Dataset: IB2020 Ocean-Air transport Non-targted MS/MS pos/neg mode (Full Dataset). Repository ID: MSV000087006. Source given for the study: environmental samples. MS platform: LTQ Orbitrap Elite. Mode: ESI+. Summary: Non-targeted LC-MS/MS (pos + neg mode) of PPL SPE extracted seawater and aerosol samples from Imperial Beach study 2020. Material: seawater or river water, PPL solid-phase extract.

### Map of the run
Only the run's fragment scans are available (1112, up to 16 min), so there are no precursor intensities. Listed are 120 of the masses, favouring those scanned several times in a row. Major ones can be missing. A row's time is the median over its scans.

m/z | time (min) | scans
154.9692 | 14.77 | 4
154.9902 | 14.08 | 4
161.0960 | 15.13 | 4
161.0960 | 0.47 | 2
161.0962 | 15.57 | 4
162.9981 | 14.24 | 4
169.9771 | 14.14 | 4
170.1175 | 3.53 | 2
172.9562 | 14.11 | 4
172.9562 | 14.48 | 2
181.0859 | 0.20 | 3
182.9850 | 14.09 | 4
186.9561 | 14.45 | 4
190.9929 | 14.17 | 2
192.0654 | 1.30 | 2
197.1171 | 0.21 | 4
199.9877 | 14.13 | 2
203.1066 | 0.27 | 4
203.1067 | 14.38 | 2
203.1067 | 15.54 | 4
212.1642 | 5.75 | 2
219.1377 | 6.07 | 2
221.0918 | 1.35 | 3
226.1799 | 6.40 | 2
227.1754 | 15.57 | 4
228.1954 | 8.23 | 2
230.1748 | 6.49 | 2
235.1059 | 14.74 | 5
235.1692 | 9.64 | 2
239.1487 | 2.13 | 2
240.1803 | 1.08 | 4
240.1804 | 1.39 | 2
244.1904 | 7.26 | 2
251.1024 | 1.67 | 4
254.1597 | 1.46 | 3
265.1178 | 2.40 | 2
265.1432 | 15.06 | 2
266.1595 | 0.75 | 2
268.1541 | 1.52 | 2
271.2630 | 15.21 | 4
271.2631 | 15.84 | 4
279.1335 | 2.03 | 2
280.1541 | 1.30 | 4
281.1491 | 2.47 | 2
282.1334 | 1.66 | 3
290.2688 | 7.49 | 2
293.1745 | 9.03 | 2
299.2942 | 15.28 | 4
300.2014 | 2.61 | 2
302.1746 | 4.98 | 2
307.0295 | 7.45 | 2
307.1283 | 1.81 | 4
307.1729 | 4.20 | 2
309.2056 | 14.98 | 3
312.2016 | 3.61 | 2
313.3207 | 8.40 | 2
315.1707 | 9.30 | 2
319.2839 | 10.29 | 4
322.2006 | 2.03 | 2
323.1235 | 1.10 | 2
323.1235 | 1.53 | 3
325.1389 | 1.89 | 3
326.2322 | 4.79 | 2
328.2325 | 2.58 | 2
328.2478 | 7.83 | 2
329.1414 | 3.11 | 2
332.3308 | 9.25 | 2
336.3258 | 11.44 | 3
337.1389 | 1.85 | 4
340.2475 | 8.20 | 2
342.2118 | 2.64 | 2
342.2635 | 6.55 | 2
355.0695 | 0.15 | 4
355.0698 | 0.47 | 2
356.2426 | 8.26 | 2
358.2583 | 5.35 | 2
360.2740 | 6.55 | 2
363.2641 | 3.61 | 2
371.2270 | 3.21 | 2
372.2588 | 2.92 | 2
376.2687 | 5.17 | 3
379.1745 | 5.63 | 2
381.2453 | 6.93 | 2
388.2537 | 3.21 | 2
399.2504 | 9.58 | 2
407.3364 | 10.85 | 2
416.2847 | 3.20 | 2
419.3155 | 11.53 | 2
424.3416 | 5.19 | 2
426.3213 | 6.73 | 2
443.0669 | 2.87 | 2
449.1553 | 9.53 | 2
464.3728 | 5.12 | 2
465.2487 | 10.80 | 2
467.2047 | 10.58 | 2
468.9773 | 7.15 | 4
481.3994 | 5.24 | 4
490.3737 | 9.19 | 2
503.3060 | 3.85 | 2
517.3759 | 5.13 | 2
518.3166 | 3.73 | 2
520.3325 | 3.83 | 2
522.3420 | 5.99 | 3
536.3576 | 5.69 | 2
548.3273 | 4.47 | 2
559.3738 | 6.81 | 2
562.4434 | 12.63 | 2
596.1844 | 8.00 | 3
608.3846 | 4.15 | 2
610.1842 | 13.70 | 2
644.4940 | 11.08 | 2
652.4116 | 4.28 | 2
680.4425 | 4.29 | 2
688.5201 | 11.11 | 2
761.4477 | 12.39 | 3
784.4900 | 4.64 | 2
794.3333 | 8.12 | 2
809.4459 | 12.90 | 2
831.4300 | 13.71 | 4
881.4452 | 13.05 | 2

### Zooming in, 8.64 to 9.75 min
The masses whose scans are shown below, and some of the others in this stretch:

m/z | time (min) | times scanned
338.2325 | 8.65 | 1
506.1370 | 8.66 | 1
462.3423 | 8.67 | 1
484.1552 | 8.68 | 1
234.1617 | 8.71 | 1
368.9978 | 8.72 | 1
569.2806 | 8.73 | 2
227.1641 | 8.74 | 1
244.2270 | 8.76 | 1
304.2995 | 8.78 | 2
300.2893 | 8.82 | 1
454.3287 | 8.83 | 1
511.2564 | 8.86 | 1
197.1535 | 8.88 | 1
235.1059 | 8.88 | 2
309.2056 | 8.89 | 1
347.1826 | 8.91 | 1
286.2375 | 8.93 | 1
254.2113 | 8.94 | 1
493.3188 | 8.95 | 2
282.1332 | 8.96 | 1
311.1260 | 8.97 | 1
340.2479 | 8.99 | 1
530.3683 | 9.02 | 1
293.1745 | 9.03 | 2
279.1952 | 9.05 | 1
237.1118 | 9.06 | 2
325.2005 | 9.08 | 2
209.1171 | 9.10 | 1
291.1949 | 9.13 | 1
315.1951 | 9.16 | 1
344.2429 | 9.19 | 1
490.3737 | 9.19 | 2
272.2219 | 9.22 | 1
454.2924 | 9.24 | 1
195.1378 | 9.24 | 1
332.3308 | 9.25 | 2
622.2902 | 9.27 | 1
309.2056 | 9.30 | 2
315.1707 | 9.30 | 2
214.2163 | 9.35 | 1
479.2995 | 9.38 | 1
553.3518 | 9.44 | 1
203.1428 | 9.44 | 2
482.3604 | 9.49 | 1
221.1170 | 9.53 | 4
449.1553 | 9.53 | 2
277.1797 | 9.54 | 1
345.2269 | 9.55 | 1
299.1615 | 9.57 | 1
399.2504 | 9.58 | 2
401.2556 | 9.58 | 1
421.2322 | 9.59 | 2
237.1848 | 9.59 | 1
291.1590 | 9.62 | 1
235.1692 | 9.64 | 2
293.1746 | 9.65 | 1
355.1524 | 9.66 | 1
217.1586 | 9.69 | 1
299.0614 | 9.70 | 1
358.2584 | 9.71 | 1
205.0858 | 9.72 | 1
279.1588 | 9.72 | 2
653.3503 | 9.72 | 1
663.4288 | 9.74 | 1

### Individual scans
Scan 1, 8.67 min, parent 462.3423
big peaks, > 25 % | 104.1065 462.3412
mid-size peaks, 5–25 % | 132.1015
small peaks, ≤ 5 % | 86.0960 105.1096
[M+H]+ of C24H47NO7; a weak lead is LDGCC 14:0, CCCCCCCCCCCCCC(=O)OCC(O)COC(OCC[N+](C)(C)C)C(=O)[O-] or something close to it.
Annotated peaks:
- m/z 104.1065 C5H14NO+
- m/z 132.1015 C6H14NO2+
- m/z 462.3412 C24H48NO7+ (precursor)

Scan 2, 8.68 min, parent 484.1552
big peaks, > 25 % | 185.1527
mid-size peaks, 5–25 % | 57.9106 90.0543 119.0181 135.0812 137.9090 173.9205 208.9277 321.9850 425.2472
Small ions: 90.0543 C3H8NO2+.

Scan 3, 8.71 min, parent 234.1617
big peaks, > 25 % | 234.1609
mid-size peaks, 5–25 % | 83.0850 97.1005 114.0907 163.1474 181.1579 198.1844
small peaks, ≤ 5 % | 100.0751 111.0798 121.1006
Best ion formula, uncertain: C12H25ClNO+.
Annotated peaks:
- m/z 83.0850 C6H11+ loss of C6H14ClNO
- m/z 97.1005 C7H13+ loss of C5H12ClNO
- m/z 100.0751 C5H10NO+ loss of C7H15Cl
- m/z 111.0798 C7H11O+
- m/z 114.0907 C6H12NO+ loss of C6H13Cl
- m/z 121.1006 C9H13+
- m/z 198.1844 C12H24NO+ loss of HCl
- m/z 234.1609 C12H25ClNO+ (precursor)

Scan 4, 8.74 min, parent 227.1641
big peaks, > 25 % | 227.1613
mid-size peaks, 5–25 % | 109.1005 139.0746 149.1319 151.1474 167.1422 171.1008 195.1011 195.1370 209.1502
Ion formula C13H23O3+; adduct and structure open.
Annotated peaks:
- m/z 109.1005 C8H13+ loss of C5H10O3
- m/z 139.0746 C8H11O2+ loss of C5H12O
- m/z 149.1319 C11H17+ loss of C2H6O3
- m/z 151.1474 C11H19+ loss of C2H4O3
- m/z 167.1422 C11H19O+ loss of C2H4O2
- m/z 171.1008 C9H15O3+ loss of C4H8
- m/z 195.1370 C12H19O2+ loss of CH4O
- m/z 227.1613 C13H23O3+ (precursor)

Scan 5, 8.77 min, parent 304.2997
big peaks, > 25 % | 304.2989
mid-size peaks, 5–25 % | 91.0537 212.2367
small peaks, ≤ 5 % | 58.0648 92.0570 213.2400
Benzododecinium, CCCCCCCCCCCC[N+](C)(C)Cc1ccccc1 or a close isomer (C21H38N, [M]+).
Annotated peaks:
- m/z 58.0648 C3H8N+
- m/z 91.0537 C7H7+
- m/z 212.2367 C14H30N+ loss of C7H8
- m/z 304.2989 C21H38N+ (precursor)

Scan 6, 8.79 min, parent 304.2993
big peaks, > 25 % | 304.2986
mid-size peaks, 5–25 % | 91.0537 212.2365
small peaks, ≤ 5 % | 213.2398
Benzododecinium, CCCCCCCCCCCC[N+](C)(C)Cc1ccccc1 or a close isomer (C21H38N, [M]+). Likely class: Benzene and substituted derivatives.
Annotated peaks:
- m/z 91.0537 C7H7+
- m/z 212.2365 C14H30N+ loss of C7H8
- m/z 304.2986 C21H38N+ (precursor)

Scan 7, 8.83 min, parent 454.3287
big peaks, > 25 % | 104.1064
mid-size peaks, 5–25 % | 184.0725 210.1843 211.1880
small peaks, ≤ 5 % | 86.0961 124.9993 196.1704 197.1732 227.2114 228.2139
Probably LPC O-14:0, C22H48NO6P, as [M+H]+.
Annotated peaks:
- m/z 104.1064 C5H14NO+
- m/z 124.9993 C2H6O4P+
- m/z 184.0725 C5H15NO4P+
- m/z 210.1843 C13H24NO+

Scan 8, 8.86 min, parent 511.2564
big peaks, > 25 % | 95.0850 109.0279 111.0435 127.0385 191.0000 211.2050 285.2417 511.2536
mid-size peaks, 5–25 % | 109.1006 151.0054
Probably SQMG 14:0, C23H44O11S, as [M+H-H2O]+.
Annotated peaks:
- m/z 95.0850 C7H11+
- m/z 109.0279 C6H5O2+
- m/z 109.1006 C8H13+
- m/z 111.0435 C6H7O2+
- m/z 127.0385 C6H7O3+
- m/z 151.0054 C4H7O4S+
- m/z 191.0000 C6H7O5S+
- m/z 211.2050 C14H27O+
- m/z 285.2417 C17H33O3+
- m/z 511.2536 C23H43O10S+ (precursor)

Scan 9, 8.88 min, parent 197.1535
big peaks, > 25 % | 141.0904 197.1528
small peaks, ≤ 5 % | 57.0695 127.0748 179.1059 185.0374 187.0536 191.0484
Ion C12H21O2+, likely [M+H]+ of C12H20O2; structure open.
Annotated peaks:
- m/z 57.0695 C4H9+ loss of C8H12O2
- m/z 141.0904 C8H13O2+ loss of C4H8
- m/z 197.1528 C12H21O2+ (precursor)

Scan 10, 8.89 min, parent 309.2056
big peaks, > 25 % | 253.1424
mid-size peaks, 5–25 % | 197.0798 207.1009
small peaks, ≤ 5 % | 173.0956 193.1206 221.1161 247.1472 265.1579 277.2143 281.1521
Ion C18H29O4+, likely [M+H]+ of C18H28O4; structure open.
Annotated peaks:
- m/z 193.1206 C12H17O2+ loss of C6H12O2
- m/z 197.0798 C10H13O4+ loss of C8H16
- m/z 207.1009 C12H15O3+ loss of C6H14O
- m/z 253.1424 C14H21O4+ loss of C4H8

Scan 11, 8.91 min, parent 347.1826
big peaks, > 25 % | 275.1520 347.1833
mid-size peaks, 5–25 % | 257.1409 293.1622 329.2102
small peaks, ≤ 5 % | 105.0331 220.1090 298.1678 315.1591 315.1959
Best ion formula, uncertain: C18H28NaO5+. A better scan would help confirm this.

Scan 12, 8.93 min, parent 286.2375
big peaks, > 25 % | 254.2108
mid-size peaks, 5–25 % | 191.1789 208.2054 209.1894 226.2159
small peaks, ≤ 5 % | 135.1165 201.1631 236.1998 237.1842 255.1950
Ion C16H32NO3+, likely [M+H]+ of C16H31NO3; structure open.
Annotated peaks:
- m/z 191.1789 C14H23+
- m/z 208.2054 C14H26N+ loss of C2H6O3
- m/z 209.1894 C14H25O+ loss of C2H7NO2
- m/z 226.2159 C14H28NO+ loss of C2H4O2
- m/z 236.1998 C15H26NO+
- m/z 254.2108 C15H28NO2+ loss of CH4O

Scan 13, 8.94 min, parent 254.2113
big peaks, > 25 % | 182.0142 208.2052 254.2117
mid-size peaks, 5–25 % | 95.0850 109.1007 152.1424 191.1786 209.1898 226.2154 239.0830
Ion formula C15H28NO2+; adduct and structure open.
Annotated peaks:
- m/z 95.0850 C7H11+ loss of C8H17NO2
- m/z 109.1007 C8H13+ loss of C7H15NO2
- m/z 152.1424 C10H18N+ loss of C5H10O2
- m/z 191.1786 C14H23+ loss of CH5NO2
- m/z 208.2052 C14H26N+ loss of CH2O2
- m/z 209.1898 C14H25O+ loss of CH3NO
- m/z 226.2154 C14H28NO+ loss of CO
- m/z 254.2117 C15H28NO2+ (precursor)

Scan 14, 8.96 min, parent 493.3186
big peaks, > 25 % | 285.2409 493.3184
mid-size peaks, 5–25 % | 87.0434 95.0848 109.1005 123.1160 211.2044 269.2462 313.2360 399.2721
Formula candidates: C25H49O7S+ 0.83. If right, neutral C25H48O7S, [M+H]+. Assuming C25H49O7S+: fragment formulas: 399.2721 C22H39O6+, 313.2360 C18H33O4+, 285.2409 C17H33O3+, 269.2462 C17H33O2+, 211.2044 C14H27O+, 123.1160 C9H15+, 109.1005 C8H13+, 95.0848 C7H11+, 87.0434 C4H7O2+.

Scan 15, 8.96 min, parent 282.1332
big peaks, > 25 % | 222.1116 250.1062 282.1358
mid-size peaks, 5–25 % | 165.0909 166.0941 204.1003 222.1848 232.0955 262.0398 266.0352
Ion formula C14H20NO5+; adduct and structure open.
Annotated peaks:
- m/z 165.0909 C10H13O2+ loss of C4H7NO3
- m/z 204.1003 C12H14NO2+ loss of C2H6O3
- m/z 222.1116 C12H16NO3+ loss of C2H4O2
- m/z 232.0955 C13H14NO3+
- m/z 250.1062 C13H16NO4+ loss of CH4O

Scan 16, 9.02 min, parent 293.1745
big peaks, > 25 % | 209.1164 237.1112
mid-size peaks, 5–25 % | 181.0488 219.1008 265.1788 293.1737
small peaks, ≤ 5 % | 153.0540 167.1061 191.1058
Ion C17H25O4+, likely [M+H]+ of C17H24O4; structure open.
Annotated peaks:
- m/z 181.0488 C9H9O4+ loss of C8H16
- m/z 209.1164 C12H17O3+ loss of C5H8O
- m/z 219.1008 C13H15O3+ loss of C4H10O
- m/z 237.1112 C13H17O4+ loss of C4H8
- m/z 265.1788 C16H25O3+ loss of CO
- m/z 293.1737 C17H25O4+ (precursor)

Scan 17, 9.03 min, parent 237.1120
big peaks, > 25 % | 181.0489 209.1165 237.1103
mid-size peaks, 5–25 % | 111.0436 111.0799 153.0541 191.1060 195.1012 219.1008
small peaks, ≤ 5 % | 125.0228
Ion formula C13H17O4+; adduct and structure open.
Annotated peaks:
- m/z 111.0436 C6H7O2+ loss of C7H10O2
- m/z 111.0799 C7H11O+ loss of C6H6O3
- m/z 125.0228 C6H5O3+ loss of C7H12O
- m/z 153.0541 C8H9O3+ loss of C5H8O
- m/z 181.0489 C9H9O4+ loss of C4H8
- m/z 191.1060 C12H15O2+ loss of CH2O2
- m/z 195.1012 C11H15O3+ loss of C2H2O
- m/z 209.1165 C12H17O3+ loss of CO
- m/z 219.1008 C13H15O3+ loss of H2O
- m/z 237.1103 C13H17O4+ (precursor)

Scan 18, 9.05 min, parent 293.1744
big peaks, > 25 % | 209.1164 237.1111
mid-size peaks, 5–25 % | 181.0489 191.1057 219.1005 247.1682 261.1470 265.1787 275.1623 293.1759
Ion C17H25O4+, likely [M+H]+ of C17H24O4; structure open.
Annotated peaks:
- m/z 181.0489 C9H9O4+ loss of C8H16
- m/z 191.1057 C12H15O2+ loss of C5H10O2
- m/z 209.1164 C12H17O3+ loss of C5H8O
- m/z 219.1005 C13H15O3+ loss of C4H10O
- m/z 237.1111 C13H17O4+ loss of C4H8
- m/z 247.1682 C16H23O2+ loss of CH2O2
- m/z 261.1470 C16H21O3+ loss of CH4O
- m/z 265.1787 C16H25O3+ loss of CO
- m/z 275.1623 C17H23O3+ loss of H2O
- m/z 293.1759 C17H25O4+ (precursor)

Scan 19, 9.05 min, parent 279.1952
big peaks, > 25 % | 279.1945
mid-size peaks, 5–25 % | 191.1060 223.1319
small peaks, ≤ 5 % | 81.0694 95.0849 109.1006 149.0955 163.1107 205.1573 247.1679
Ion formula C17H27O3+; adduct and structure open.
Annotated peaks:
- m/z 81.0694 C6H9+ loss of C11H18O3
- m/z 95.0849 C7H11+ loss of C10H16O3
- m/z 109.1006 C8H13+ loss of C9H14O3
- m/z 149.0955 C10H13O+ loss of C7H14O2
- m/z 163.1107 C11H15O+ loss of C6H12O2
- m/z 191.1060 C12H15O2+ loss of C5H12O
- m/z 205.1573 C14H21O+ loss of C3H6O2
- m/z 223.1319 C13H19O3+ loss of C4H8
- m/z 247.1679 C16H23O2+ loss of CH4O
- m/z 279.1945 C17H27O3+ (precursor)

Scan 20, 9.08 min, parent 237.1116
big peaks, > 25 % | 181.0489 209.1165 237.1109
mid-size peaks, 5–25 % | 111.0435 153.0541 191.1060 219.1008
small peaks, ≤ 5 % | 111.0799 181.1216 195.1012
Ion formula C13H17O4+; adduct and structure open.
Annotated peaks:
- m/z 111.0435 C6H7O2+ loss of C7H10O2
- m/z 153.0541 C8H9O3+ loss of C5H8O
- m/z 181.0489 C9H9O4+ loss of C4H8
- m/z 191.1060 C12H15O2+ loss of CH2O2
- m/z 209.1165 C12H17O3+ loss of CO
- m/z 219.1008 C13H15O3+ loss of H2O
- m/z 237.1109 C13H17O4+ (precursor)

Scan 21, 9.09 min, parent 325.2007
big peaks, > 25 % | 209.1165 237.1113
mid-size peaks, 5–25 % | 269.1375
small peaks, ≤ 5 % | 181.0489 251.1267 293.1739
Best ion formula, uncertain: C18H29O5+.
Annotated peaks:
- m/z 209.1165 C12H17O3+ loss of C6H12O2
- m/z 237.1113 C13H17O4+ loss of C5H12O
- m/z 269.1375 C14H21O5+ loss of C4H8

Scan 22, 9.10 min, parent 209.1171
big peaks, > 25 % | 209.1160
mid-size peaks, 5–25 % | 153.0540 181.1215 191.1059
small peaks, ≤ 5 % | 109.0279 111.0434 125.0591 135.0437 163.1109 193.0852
Ion formula C12H17O3+; adduct and structure open.
Annotated peaks:
- m/z 109.0279 C6H5O2+ loss of C6H12O
- m/z 111.0434 C6H7O2+ loss of C6H10O
- m/z 125.0591 C7H9O2+ loss of C5H8O
- m/z 135.0437 C8H7O2+ loss of C4H10O
- m/z 153.0540 C8H9O3+ loss of C4H8
- m/z 163.1109 C11H15O+ loss of CH2O2
- m/z 181.1215 C11H17O2+ loss of CO
- m/z 191.1059 C12H15O2+ loss of H2O
- m/z 193.0852 C11H13O3+ loss of CH4
- m/z 209.1160 C12H17O3+ (precursor)

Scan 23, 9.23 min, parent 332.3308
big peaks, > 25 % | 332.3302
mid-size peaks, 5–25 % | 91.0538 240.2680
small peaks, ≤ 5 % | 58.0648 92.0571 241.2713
Benzyl-dimethyl-tetradecylammonium, CCCCCCCCCCCCCC[N+](C)(C)Cc1ccccc1 or a close isomer (C23H42N, [M]+).
Annotated peaks:
- m/z 58.0648 C3H8N+
- m/z 91.0538 C7H7+
- m/z 240.2680 C16H34N+ loss of C7H8
- m/z 332.3302 C23H42N+ (precursor)

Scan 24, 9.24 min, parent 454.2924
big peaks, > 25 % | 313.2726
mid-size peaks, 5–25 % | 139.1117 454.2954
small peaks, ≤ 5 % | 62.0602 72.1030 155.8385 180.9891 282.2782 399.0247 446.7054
lysophosphatidylethanolamine; LPE 16:0; C21H44NO7P; [M+H]+. Branching and the place of the chain on the backbone are not determined.
Annotated peaks:
- m/z 139.1117 C9H15O+
- m/z 282.2782 C18H36NO+ loss of C3H9O6P
- m/z 313.2726 C19H37O3+ loss of C2H8NO4P
- m/z 454.2954 C21H45NO7P+ (precursor)

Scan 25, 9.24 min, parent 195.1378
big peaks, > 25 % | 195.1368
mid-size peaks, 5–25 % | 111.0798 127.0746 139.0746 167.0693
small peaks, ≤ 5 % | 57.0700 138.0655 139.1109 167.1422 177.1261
Ion formula C12H19O2+; adduct and structure open.
Annotated peaks:
- m/z 57.0700 C4H9+ loss of C8H10O2
- m/z 111.0798 C7H11O+ loss of C5H8O
- m/z 127.0746 C7H11O2+ loss of C5H8
- m/z 139.0746 C8H11O2+ loss of C4H8
- m/z 139.1109 C9H15O+ loss of C3H4O
- m/z 167.1422 C11H19O+ loss of CO
- m/z 177.1261 C12H17O+ loss of H2O
- m/z 195.1368 C12H19O2+ (precursor)

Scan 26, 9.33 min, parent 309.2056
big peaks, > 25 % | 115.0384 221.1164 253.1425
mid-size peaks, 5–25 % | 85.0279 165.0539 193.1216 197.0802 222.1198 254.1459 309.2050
Ion C18H29O4+, likely [M+H]+ of C18H28O4; structure open.
Annotated peaks:
- m/z 85.0279 C4H5O2+
- m/z 115.0384 C5H7O3+ loss of C13H22O
- m/z 165.0539 C9H9O3+ loss of C9H20O
- m/z 193.1216 C12H17O2+ loss of C6H12O2
- m/z 197.0802 C10H13O4+ loss of C8H16
- m/z 221.1164 C13H17O3+ loss of C5H12O
- m/z 253.1425 C14H21O4+ loss of C4H8
- m/z 309.2050 C18H29O4+ (precursor)

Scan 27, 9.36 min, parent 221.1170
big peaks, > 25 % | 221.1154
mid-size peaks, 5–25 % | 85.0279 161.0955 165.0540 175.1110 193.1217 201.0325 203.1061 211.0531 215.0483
Ion C13H17O3+, likely [M+H]+ of C13H16O3; structure open.
Annotated peaks:
- m/z 85.0279 C4H5O2+ loss of C9H12O
- m/z 161.0955 C11H13O+ loss of C2H4O2
- m/z 165.0540 C9H9O3+ loss of C4H8
- m/z 175.1110 C12H15O+ loss of CH2O2
- m/z 193.1217 C12H17O2+ loss of CO
- m/z 203.1061 C13H15O2+ loss of H2O
- m/z 221.1154 C13H17O3+ (precursor)

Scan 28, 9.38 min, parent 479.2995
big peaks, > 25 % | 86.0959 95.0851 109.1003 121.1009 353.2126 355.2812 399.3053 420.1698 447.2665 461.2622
Small ions: 121.1009 C9H13+, 109.1003 C8H13+, 95.0851 C7H11+, 86.0959 C5H12N+.

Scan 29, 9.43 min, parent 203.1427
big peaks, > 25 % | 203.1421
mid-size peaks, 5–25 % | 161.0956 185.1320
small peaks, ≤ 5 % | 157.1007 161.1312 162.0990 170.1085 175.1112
Ion formula C14H19O+; adduct and structure open.
Annotated peaks:
- m/z 157.1007 C12H13+ loss of C2H6O
- m/z 161.0956 C11H13O+ loss of C3H6
- m/z 161.1312 C12H17+ loss of C2H2O
- m/z 175.1112 C12H15O+ loss of C2H4
- m/z 185.1320 C14H17+ loss of H2O
- m/z 203.1421 C14H19O+ (precursor)

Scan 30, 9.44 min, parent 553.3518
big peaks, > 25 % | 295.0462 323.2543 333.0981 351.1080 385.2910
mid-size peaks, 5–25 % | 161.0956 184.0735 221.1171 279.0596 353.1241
Unknown.

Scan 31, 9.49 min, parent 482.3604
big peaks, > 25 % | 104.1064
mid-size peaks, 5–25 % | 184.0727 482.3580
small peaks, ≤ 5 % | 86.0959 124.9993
Probably LPC O-16:0, C24H52NO6P, as [M+H]+.
Annotated peaks:
- m/z 86.0959 C5H12N+
- m/z 104.1064 C5H14NO+
- m/z 184.0727 C5H15NO4P+
- m/z 482.3580 C24H53NO6P+ (precursor)

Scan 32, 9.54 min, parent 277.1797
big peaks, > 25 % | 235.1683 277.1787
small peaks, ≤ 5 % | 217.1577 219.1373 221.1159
Ion formula C17H25O3+; adduct and structure open.
Annotated peaks:
- m/z 221.1159 C13H17O3+ loss of C4H8
- m/z 235.1683 C15H23O2+ loss of C2H2O
- m/z 277.1787 C17H25O3+ (precursor)

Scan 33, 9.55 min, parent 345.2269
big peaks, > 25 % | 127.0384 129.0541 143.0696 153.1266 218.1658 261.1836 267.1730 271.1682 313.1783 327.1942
Ion C18H33O6+, likely [M+H]+ of C18H32O6; structure open. A better scan would help confirm this.
Annotated peaks:
- m/z 127.0384 C6H7O3+
- m/z 129.0541 C6H9O3+
- m/z 143.0696 C7H11O3+
- m/z 153.1266 C10H17O+ loss of C8H16O5
- m/z 218.1658 C15H22O+•
- m/z 261.1836 C17H25O2+

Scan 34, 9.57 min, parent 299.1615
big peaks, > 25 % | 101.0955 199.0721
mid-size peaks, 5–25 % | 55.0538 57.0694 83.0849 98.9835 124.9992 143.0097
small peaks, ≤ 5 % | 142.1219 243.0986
Neutral formula C12H27O6P ([M+H]+); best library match Bis(2-butoxyethyl) hydrogen phosphate, SMILES CCCCOCCOP(=O)(O)OCCOCCCC.
Annotated peaks:
- m/z 55.0538 C4H7+
- m/z 57.0694 C4H9+
- m/z 83.0849 C6H11+
- m/z 98.9835 H4O4P+
- m/z 101.0955 C6H13O+ loss of C6H15O5P
- m/z 143.0097 C2H8O5P+ loss of C10H20O
- m/z 199.0721 C6H16O5P+ loss of C6H12O
- m/z 243.0986 C8H20O6P+ loss of C4H8

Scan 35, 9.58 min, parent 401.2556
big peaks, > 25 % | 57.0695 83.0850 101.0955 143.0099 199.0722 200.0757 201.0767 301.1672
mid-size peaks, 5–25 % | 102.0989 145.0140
Small ions: 101.0955 C6H13O+, 83.0850 C6H11+, 57.0695 C4H9+.

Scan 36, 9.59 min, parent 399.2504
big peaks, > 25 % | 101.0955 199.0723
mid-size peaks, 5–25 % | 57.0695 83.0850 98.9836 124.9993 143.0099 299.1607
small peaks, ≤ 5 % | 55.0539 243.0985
Putatively Tri(butoxyethyl)phosphate (C18H39O7P, [M+H]+): CCCCOCCOP(=O)(OCCOCCCC)OCCOCCCC No standard was run, so an isomer is possible.
Annotated peaks:
- m/z 57.0695 C4H9+
- m/z 83.0850 C6H11+
- m/z 98.9836 H4O4P+
- m/z 101.0955 C6H13O+
- m/z 124.9993 C2H6O4P+
- m/z 143.0099 C2H8O5P+
- m/z 199.0723 C6H16O5P+
- m/z 243.0985 C8H20O6P+ loss of C10H20O
- m/z 299.1607 C12H28O6P+ loss of C6H12O

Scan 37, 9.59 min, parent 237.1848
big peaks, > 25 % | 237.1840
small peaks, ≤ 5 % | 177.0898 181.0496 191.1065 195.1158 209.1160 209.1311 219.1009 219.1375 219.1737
Best ion formula, uncertain: C15H25O2+. This ion alone may not settle the call.

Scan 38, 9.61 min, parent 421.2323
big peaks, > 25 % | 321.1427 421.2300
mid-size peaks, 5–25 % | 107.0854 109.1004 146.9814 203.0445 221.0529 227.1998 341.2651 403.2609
Elutes with scan 36, and the two masses fit one molecule, C18H39O7P, as [M+H]+ there and [M+Na]+ here. [M+Na]+ of C18H39O7P; best candidate, uncertain: Tri(butoxyethyl)phosphate, CCCCOCCOP(=O)(OCCOCCCC)OCCOCCCC.
Chance of each structure for C18H39O7P [M+Na]+:
- Tri(butoxyethyl)phosphate, CCCCOCCOP(=O)(OCCOCCCC)OCCOCCCC 0.63
- something else 0.37
Annotated peaks:
- m/z 107.0854 C8H11+
- m/z 109.1004 C8H13+
- m/z 146.9814 C2H5NaO4P+
- m/z 221.0529 C6H15NaO5P+
- m/z 227.1998 C14H27O2+
- m/z 321.1427 C12H27NaO6P+ loss of C6H12O
- m/z 341.2651 C18H38NaO4+ loss of HPO3
- m/z 421.2300 C18H39NaO7P+ (precursor)

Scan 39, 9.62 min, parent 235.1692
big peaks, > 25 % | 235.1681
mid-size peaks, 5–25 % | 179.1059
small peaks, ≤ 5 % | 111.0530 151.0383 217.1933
Best ion formula, uncertain: C15H23O2+.

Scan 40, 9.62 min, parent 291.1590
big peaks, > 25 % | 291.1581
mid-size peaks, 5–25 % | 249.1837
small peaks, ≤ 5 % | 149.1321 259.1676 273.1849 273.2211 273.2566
Best ion formula, uncertain: C17H23O4+. A better scan would help confirm this.

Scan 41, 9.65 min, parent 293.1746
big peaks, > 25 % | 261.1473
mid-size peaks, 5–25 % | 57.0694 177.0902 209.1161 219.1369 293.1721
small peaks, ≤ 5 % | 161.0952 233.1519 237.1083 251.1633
Ion C17H25O4+, likely [M+H]+ of C17H24O4; structure open.
Annotated peaks:
- m/z 57.0694 C4H9+
- m/z 161.0952 C11H13O+ loss of C6H12O3
- m/z 177.0902 C11H13O2+ loss of C6H12O2
- m/z 209.1161 C12H17O3+ loss of C5H8O
- m/z 219.1369 C14H19O2+ loss of C3H6O2
- m/z 233.1519 C15H21O2+ loss of C2H4O2
- m/z 251.1633 C15H23O3+ loss of C2H2O
- m/z 261.1473 C16H21O3+ loss of CH4O
- m/z 293.1721 C17H25O4+ (precursor)

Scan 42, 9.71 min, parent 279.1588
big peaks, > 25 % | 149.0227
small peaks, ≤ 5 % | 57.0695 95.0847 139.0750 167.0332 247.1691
Ion C16H23O4+, likely [M+H]+ of C16H22O4; structure open.
Annotated peaks:
- m/z 57.0695 C4H9+
- m/z 149.0227 C8H5O3+ loss of C8H18O
- m/z 167.0332 C8H7O4+ loss of C8H16

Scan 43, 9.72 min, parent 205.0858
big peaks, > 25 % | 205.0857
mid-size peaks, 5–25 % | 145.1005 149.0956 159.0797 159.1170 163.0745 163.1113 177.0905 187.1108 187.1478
Ion formula C12H13O3+; adduct and structure open. A better scan would help confirm this.

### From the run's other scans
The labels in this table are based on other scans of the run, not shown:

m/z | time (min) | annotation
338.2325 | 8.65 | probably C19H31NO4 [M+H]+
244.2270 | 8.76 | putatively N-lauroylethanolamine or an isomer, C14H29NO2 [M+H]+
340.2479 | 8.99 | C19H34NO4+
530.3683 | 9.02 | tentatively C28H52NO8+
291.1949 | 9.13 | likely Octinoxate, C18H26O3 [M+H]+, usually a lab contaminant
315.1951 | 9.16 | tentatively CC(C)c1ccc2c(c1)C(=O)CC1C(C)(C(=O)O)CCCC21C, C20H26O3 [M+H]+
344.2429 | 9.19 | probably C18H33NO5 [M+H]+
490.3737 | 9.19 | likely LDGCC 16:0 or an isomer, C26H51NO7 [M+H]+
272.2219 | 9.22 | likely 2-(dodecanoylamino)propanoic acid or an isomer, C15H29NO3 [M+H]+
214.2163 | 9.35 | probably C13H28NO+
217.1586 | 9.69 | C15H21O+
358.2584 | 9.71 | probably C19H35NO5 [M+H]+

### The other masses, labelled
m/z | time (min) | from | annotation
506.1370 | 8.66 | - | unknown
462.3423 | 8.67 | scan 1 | tentatively LDGCC 14:0 or an isomer, C24H47NO7 [M+H]+
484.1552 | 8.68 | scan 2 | unknown
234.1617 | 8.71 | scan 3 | tentatively C12H25ClNO+
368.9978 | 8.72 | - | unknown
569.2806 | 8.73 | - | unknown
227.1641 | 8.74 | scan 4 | C13H23O3+
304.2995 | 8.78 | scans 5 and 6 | Benzododecinium or an isomer, C21H38N [M]+, usually a lab contaminant
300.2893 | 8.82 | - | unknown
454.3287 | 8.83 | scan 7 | likely LPC O-14:0, C22H48NO6P [M+H]+
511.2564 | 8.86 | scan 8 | likely SQMG 14:0, C23H44O11S [M+H-H2O]+
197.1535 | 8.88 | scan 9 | probably C12H20O2 [M+H]+
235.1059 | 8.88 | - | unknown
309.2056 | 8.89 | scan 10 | probably C18H28O4 [M+H]+
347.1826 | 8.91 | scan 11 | tentatively C18H28NaO5+
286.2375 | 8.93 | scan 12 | probably C16H31NO3 [M+H]+
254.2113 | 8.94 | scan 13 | C15H28NO2+
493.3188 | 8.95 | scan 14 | unknown
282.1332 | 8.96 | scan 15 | C14H20NO5+
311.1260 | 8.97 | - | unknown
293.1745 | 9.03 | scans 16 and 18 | probably C17H24O4 [M+H]+
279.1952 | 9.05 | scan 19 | C17H27O3+
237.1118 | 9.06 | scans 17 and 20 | C13H17O4+
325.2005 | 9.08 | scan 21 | tentatively C18H29O5+
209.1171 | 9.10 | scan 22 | C12H17O3+
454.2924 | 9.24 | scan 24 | LPE 16:0, C21H44NO7P [M+H]+
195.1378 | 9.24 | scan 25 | C12H19O2+
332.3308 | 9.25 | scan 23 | Benzyl-dimethyl-tetradecylammonium or an isomer, C23H42N [M]+, usually a lab contaminant
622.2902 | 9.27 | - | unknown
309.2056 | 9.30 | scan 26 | probably C18H28O4 [M+H]+
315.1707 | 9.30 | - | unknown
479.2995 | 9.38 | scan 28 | unknown
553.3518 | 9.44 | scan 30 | unknown
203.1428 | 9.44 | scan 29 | C14H19O+
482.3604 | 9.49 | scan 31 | likely LPC O-16:0, C24H52NO6P [M+H]+
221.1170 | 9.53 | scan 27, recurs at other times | probably C13H16O3 [M+H]+ (perhaps background, or a peak's tail)
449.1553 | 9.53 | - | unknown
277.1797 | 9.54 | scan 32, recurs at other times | C17H25O3+ (perhaps background, or a peak's tail)
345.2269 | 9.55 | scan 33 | probably C18H32O6 [M+H]+
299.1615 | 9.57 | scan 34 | putatively Bis(2-butoxyethyl) hydrogen phosphate, C12H27O6P [M+H]+, usually a lab contaminant
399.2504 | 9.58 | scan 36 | putatively Tri(butoxyethyl)phosphate, C18H39O7P [M+H]+, usually a lab contaminant
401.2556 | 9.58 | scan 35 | unknown
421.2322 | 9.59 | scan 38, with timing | probably [M+Na]+ of the molecule that gives 399.2504 (putatively Tri(butoxyethyl)phosphate), usually a lab contaminant
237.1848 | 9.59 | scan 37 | tentatively C15H25O2+
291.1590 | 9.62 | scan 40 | tentatively C17H23O4+
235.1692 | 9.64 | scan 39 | tentatively C15H23O2+
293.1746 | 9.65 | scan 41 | probably C17H24O4 [M+H]+
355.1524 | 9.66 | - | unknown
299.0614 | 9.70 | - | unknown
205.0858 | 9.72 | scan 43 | probably C12H13O3+
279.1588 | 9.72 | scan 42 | probably C16H22O4 [M+H]+
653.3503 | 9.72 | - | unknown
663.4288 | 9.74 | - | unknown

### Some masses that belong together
- At 9.58 min, 2 masses probably come from one molecule, putatively Tri(butoxyethyl)phosphate (C18H39O7P), usually a lab contaminant: 399.2504 [M+H]+ and 421.2322 [M+Na]+.